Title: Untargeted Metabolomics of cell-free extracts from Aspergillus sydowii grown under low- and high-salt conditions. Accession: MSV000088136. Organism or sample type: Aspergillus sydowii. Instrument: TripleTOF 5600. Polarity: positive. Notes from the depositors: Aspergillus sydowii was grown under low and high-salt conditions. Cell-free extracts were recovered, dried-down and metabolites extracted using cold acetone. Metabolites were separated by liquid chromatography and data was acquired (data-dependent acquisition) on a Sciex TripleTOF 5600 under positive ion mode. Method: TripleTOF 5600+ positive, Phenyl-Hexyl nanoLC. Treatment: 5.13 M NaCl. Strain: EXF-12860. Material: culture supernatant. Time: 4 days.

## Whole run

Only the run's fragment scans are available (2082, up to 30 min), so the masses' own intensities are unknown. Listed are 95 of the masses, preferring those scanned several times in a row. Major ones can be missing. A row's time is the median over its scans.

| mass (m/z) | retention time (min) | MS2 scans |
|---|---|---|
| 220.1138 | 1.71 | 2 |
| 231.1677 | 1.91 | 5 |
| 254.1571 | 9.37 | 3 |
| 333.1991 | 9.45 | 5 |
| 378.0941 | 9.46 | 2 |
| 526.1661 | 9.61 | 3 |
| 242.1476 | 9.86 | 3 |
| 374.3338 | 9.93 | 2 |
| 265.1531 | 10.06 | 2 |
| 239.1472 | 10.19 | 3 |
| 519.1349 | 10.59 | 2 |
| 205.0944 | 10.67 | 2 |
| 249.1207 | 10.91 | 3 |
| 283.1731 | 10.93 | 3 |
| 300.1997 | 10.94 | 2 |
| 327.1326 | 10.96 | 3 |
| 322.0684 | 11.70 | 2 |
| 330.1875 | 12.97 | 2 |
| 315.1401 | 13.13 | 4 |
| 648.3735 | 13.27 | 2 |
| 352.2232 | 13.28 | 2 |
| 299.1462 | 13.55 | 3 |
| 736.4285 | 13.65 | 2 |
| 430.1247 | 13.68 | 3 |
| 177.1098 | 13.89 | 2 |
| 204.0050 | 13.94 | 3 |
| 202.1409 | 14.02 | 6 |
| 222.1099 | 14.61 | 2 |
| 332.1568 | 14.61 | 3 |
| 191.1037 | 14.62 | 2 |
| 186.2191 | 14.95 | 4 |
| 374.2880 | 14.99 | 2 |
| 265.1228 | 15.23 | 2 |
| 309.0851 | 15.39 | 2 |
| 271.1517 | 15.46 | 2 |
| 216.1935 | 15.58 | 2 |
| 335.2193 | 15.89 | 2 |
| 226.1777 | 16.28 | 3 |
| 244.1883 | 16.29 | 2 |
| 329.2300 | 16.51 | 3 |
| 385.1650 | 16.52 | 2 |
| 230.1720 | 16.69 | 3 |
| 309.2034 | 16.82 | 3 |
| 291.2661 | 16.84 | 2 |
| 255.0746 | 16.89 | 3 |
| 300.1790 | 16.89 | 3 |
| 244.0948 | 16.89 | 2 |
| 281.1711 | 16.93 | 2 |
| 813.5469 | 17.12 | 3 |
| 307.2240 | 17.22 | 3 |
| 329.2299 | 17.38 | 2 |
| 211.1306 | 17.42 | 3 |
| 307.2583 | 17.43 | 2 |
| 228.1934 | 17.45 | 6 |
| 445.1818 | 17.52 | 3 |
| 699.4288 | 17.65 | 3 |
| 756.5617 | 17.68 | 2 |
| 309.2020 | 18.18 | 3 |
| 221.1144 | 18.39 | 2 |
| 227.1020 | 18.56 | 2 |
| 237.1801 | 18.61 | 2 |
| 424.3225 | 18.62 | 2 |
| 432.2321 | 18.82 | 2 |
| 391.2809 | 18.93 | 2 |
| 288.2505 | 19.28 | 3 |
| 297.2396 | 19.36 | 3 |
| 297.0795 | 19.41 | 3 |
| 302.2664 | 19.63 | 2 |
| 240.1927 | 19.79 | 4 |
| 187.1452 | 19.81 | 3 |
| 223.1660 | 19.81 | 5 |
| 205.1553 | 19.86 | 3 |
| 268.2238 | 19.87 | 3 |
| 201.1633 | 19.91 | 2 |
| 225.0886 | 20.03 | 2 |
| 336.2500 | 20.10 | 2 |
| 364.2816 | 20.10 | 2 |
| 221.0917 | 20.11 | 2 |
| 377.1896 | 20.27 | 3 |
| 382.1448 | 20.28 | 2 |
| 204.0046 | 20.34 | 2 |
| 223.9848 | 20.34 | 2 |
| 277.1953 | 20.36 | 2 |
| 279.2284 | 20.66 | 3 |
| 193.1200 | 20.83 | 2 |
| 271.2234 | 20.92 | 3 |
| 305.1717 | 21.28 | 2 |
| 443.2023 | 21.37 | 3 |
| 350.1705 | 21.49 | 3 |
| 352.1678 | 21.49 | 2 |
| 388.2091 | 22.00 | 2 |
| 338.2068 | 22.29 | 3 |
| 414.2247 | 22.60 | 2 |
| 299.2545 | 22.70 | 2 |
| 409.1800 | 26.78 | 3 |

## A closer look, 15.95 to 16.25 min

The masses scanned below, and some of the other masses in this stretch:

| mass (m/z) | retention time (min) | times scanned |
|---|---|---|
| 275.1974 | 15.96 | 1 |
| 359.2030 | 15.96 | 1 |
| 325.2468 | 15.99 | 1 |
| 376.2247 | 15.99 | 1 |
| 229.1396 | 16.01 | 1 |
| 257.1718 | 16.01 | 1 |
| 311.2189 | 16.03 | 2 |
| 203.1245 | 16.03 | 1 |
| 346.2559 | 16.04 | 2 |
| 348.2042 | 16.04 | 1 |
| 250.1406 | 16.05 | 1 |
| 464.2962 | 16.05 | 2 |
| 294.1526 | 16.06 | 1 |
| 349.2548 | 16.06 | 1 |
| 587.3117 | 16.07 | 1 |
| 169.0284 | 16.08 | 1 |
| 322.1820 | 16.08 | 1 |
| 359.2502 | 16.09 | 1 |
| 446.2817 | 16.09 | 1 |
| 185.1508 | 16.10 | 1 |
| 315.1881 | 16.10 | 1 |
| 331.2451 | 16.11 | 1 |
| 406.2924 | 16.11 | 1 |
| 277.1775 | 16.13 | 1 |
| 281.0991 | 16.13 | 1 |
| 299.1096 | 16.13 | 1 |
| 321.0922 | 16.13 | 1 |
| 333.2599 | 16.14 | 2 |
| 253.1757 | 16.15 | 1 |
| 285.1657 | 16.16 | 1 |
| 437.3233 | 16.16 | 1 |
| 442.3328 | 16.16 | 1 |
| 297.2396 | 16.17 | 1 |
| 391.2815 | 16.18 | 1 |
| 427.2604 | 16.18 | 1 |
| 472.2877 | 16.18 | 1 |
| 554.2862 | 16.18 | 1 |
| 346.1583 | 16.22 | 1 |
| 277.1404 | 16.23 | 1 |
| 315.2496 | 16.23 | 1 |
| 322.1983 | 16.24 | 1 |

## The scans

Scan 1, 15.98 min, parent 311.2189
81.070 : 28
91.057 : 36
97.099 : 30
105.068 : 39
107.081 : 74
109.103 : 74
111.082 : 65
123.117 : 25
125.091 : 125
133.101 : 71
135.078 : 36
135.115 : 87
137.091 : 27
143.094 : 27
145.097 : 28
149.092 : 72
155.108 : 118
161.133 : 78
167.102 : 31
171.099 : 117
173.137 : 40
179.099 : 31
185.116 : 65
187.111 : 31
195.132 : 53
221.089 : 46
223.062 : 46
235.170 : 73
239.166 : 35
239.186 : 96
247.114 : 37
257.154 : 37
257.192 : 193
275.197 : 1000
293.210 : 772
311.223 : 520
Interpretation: C18H31O4+; most likely C18H30O4 as [M+H]+. No structure assigned.

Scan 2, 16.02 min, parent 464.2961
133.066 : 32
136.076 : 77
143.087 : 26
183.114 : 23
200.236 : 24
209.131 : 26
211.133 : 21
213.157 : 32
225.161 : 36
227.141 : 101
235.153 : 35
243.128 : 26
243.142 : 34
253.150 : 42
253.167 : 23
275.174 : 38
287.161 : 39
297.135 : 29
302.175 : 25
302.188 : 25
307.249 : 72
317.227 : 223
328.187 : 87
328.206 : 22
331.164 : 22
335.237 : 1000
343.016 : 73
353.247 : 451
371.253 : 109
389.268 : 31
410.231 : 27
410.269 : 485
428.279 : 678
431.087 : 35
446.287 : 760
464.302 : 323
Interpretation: Tentatively 7-oxo-glycodeoxycholate, CC(CCC(=O)NCC(=O)O)C1CCC2C3C(=O)CC4CC(O)CCC4(C)C3CC(O)C12C (C26H41NO6, [M+H]+). Likely class: Steroids and steroid derivatives.
Assigned peaks: 136.076 = C8H10NO+; 317.227 = C24H29+; 335.237 = C24H31O+; 353.247 = C24H33O2+; 410.269 = C26H36NO3+; 428.279 = C26H38NO4+; 446.287 = C26H40NO5+; 464.302 = precursor
Candidates for C26H41NO6 [M+H]+, with the chance of each: 7-oxo-glycodeoxycholate, CC(CCC(=O)NCC(=O)O)C1CCC2C3C(=O)CC4CC(O)CCC4(C)C3CC(O)C12C: 55%; other: 45%

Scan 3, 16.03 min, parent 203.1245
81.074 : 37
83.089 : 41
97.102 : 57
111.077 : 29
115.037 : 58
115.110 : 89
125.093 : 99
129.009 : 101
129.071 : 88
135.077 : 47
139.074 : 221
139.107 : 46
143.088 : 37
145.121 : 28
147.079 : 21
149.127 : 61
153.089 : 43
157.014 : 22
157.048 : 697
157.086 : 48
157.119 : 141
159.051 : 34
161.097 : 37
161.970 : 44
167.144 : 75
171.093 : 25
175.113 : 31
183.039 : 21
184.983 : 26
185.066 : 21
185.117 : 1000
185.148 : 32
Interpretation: Losses from the precursor: CH2O2 to 157.119. By mass alone: 149.127 C6H17N2O2+.

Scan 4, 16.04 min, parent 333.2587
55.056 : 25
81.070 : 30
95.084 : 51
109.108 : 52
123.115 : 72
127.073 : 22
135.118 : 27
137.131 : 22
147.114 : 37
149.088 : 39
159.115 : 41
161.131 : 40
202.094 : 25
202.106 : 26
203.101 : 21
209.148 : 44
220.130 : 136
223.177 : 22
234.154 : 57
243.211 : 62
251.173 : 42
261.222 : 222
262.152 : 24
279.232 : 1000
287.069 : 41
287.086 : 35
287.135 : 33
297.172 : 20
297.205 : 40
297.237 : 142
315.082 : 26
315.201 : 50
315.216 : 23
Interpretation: Ion formula probably C18H37O5+. A better scan would help confirm this.
Assigned peaks: 243.211 = C18H27+; 261.222 = C18H29O+; 279.232 = C18H31O2+
Candidates for C18H36O5 [M+H]+, with the chance of each: Isophloionolic acid, O=C(O)CCCCCCCC(O)C(O)CCCCCCCCO: 9%; 9,10,13-trihydroxystearic acid, CCCCCC(O)CCC(O)C(O)CCCCCCCC(=O)O: 4%; 9,10,14-trihydroxyoctadecanoic acid, CCCCC(O)CCCC(O)C(O)CCCCCCCC(=O)O: 3%; other: 84%

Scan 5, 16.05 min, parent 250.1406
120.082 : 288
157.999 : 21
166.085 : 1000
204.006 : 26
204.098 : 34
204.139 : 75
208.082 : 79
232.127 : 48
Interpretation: Ion formula probably C14H20NO3+. A better scan would help confirm this.
Assigned peaks: 120.082 = C8H10N+; 166.085 = C9H12NO2+; 204.139 = C13H18NO+

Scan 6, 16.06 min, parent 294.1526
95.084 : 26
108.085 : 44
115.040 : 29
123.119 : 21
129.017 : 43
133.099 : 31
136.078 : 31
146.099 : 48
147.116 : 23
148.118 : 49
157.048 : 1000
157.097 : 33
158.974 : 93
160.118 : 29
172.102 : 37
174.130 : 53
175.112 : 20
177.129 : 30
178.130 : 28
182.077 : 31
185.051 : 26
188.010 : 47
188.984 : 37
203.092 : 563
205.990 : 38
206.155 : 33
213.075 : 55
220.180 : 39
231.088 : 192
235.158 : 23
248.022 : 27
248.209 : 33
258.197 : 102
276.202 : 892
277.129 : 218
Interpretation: The ion is C12H24NO7+. A better scan would help confirm this. Some main peaks are unassigned, so the spectrum may be mixed.

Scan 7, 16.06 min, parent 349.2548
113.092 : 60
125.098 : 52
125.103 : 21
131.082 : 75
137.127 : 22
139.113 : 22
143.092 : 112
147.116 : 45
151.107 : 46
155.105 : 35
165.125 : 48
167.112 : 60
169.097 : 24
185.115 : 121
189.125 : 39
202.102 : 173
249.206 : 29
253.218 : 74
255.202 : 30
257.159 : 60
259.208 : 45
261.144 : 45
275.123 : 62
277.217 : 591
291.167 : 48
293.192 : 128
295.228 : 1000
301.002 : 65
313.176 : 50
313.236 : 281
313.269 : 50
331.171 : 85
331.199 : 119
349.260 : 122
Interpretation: Ion formula probably C18H37O6+.
Assigned peaks: 147.116 = C11H15+; 277.217 = C18H29O2+; 295.228 = C18H31O3+; 313.236 = C18H33O4+; 349.260 = precursor
Candidates for C18H36O6 [M+H]+, with the chance of each: 9,10,12,13-Tetrahydroxyoctadecanoic acid, CCCCCC(O)C(O)CC(O)C(O)CCCCCCCC(=O)O: 20%; other: 80%

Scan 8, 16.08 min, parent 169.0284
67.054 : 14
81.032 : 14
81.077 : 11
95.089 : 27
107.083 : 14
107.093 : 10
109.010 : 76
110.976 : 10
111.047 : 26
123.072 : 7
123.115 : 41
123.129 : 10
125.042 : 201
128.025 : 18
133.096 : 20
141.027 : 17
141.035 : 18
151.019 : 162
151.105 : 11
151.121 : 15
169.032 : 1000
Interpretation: Losses from the precursor: H2O to 151.019.

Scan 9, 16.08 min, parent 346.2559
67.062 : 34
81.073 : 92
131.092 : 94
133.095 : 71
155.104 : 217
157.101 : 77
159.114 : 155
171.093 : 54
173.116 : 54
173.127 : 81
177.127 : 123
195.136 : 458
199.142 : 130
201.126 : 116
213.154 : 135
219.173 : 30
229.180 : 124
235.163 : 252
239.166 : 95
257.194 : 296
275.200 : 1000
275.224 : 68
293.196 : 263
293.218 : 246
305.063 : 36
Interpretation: The ion is C18H36NO5+.

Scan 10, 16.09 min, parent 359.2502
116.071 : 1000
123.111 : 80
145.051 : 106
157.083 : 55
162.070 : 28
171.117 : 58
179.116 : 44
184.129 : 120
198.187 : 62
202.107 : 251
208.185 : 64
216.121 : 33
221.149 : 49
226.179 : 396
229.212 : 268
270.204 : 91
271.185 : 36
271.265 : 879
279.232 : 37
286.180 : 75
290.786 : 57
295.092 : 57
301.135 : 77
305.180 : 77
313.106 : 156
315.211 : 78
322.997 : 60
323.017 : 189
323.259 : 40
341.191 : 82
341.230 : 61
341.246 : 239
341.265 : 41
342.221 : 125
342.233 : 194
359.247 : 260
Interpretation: By mass alone: 171.117 C13H15+, 116.071 C5H10NO2+.

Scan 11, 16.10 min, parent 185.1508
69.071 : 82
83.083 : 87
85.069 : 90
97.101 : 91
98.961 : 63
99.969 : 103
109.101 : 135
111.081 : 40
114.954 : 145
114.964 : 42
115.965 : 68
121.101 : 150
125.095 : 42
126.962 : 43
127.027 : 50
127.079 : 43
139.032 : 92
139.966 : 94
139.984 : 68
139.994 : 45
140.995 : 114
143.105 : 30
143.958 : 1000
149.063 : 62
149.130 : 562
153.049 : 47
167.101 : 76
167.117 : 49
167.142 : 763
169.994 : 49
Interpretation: Losses from the precursor: H2O to 167.142. By mass alone: 109.101 C8H13+.

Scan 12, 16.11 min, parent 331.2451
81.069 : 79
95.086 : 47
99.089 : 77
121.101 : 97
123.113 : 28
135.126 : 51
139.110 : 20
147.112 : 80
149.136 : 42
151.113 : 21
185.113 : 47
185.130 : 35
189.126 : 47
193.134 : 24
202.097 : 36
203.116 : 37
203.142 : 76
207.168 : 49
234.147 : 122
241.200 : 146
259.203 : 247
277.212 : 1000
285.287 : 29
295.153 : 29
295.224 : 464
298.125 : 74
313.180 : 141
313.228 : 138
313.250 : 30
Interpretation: Ion formula probably C18H35O5+.

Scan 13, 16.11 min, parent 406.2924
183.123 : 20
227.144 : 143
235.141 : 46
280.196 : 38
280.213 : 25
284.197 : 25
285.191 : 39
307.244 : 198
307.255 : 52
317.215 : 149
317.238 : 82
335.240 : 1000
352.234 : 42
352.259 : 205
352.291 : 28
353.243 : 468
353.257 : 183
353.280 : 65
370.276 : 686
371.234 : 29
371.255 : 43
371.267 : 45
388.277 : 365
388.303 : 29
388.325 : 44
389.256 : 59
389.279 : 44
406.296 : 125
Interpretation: The ion is C24H40NO4+. A better scan would help confirm this.

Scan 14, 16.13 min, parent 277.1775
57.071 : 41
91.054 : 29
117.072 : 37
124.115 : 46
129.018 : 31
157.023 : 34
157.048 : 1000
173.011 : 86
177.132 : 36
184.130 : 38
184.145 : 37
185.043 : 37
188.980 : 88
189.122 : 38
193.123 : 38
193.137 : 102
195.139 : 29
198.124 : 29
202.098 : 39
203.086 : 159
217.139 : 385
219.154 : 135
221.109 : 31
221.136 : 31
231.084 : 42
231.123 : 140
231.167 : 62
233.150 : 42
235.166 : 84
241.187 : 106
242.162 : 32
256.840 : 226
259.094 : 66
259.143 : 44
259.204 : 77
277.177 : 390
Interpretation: Ion formula probably C17H25O3+.

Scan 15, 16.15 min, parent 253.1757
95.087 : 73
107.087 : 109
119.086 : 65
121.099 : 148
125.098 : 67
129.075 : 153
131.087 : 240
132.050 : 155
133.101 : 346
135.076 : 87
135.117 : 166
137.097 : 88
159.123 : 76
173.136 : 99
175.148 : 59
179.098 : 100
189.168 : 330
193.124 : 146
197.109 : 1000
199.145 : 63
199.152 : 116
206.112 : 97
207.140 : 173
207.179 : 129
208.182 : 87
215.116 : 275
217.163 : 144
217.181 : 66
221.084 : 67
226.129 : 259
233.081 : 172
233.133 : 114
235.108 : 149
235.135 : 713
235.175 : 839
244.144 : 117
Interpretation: By mass alone: 159.123 C6H15N4O+.

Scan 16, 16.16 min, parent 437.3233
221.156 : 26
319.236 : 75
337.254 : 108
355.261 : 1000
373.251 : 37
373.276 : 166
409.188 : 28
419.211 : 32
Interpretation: Ion formula probably C26H45O5+. A better scan would help confirm this.
Assigned peaks: 337.254 = C24H33O+; 355.261 = C24H35O2+
Candidates for C26H44O5 [M+H]+, with the chance of each: CCOC(=O)CCC(C)C1CCC2C3C(O)CC4CC(O)CCC4(C)C3CC(O)C12C: 10%; CCOC1CCC2(C)C(C1)CC(O)C1C2CC(O)C2(C)C(C(C)CCC(=O)O)CCC12: 5%; other: 85%

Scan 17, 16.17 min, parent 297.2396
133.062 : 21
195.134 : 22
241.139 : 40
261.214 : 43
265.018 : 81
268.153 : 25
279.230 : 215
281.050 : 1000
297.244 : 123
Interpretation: Ion formula probably C18H33O3+. Another ion of the same compound would help confirm this. Some main peaks are unassigned, so the spectrum may be mixed.

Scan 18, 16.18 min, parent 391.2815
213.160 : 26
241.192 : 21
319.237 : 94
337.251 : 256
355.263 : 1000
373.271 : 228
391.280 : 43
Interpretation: C24H39O4+; most likely C24H38O4 as [M+H]+. No structure assigned. Likely class: Steroids and steroid derivatives.
Assigned peaks: 337.251 = C24H33O+; 355.263 = C24H35O2+; 373.271 = C24H37O3+; 391.280 = precursor

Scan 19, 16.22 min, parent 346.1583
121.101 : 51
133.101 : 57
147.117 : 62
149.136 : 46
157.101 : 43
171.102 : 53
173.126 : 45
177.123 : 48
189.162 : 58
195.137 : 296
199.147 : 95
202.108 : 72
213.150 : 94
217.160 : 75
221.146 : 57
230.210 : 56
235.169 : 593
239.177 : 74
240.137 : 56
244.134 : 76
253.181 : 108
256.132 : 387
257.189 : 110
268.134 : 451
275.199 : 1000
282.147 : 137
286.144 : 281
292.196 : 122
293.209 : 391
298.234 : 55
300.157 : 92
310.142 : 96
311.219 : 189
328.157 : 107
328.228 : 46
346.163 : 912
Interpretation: By mass alone: 147.117 C11H15+, 133.101 C10H13+, 121.101 C9H13+.

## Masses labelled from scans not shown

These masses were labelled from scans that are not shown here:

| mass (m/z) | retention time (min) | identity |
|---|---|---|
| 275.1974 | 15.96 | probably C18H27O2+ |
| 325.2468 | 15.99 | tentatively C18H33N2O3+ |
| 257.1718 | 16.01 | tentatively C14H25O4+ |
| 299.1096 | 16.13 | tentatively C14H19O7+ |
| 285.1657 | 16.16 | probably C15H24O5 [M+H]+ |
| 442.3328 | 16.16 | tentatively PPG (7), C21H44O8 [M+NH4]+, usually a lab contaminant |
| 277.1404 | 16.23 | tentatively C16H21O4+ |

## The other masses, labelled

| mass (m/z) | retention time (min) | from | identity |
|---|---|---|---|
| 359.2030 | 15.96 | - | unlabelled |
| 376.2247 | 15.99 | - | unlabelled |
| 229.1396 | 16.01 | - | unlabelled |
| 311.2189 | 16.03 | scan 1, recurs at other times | probably C18H30O4 [M+H]+ (perhaps background, or a peak's tail) |
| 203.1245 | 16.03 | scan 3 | unlabelled |
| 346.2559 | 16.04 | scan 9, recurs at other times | probably C18H36NO5+ (perhaps background, or a peak's tail) |
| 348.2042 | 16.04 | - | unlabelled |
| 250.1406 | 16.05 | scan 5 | tentatively C14H20NO3+ |
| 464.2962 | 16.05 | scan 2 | tentatively 7-oxo-glycodeoxycholate, C26H41NO6 [M+H]+ |
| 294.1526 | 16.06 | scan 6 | probably C12H24NO7+ (the spectrum may be mixed) |
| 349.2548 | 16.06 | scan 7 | tentatively C18H37O6+ |
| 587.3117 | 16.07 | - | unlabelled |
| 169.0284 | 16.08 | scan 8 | unlabelled |
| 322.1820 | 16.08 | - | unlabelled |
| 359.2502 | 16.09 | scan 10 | unlabelled |
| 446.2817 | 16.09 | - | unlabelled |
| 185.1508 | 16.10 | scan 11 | unlabelled |
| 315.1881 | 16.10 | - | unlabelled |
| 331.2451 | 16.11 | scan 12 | tentatively C18H35O5+ |
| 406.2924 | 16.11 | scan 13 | probably C24H40NO4+ |
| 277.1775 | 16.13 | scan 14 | tentatively C17H25O3+ |
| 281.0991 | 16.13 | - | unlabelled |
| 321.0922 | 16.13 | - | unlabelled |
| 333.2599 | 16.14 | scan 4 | tentatively C18H37O5+ |
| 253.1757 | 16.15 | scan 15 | unlabelled |
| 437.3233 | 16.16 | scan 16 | tentatively C26H45O5+ |
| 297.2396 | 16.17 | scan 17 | tentatively C18H33O3+ (the spectrum may be mixed) |
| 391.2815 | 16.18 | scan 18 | probably C24H38O4 [M+H]+ |
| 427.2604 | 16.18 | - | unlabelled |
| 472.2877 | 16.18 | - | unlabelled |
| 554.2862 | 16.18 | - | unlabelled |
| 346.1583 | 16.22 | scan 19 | unlabelled |
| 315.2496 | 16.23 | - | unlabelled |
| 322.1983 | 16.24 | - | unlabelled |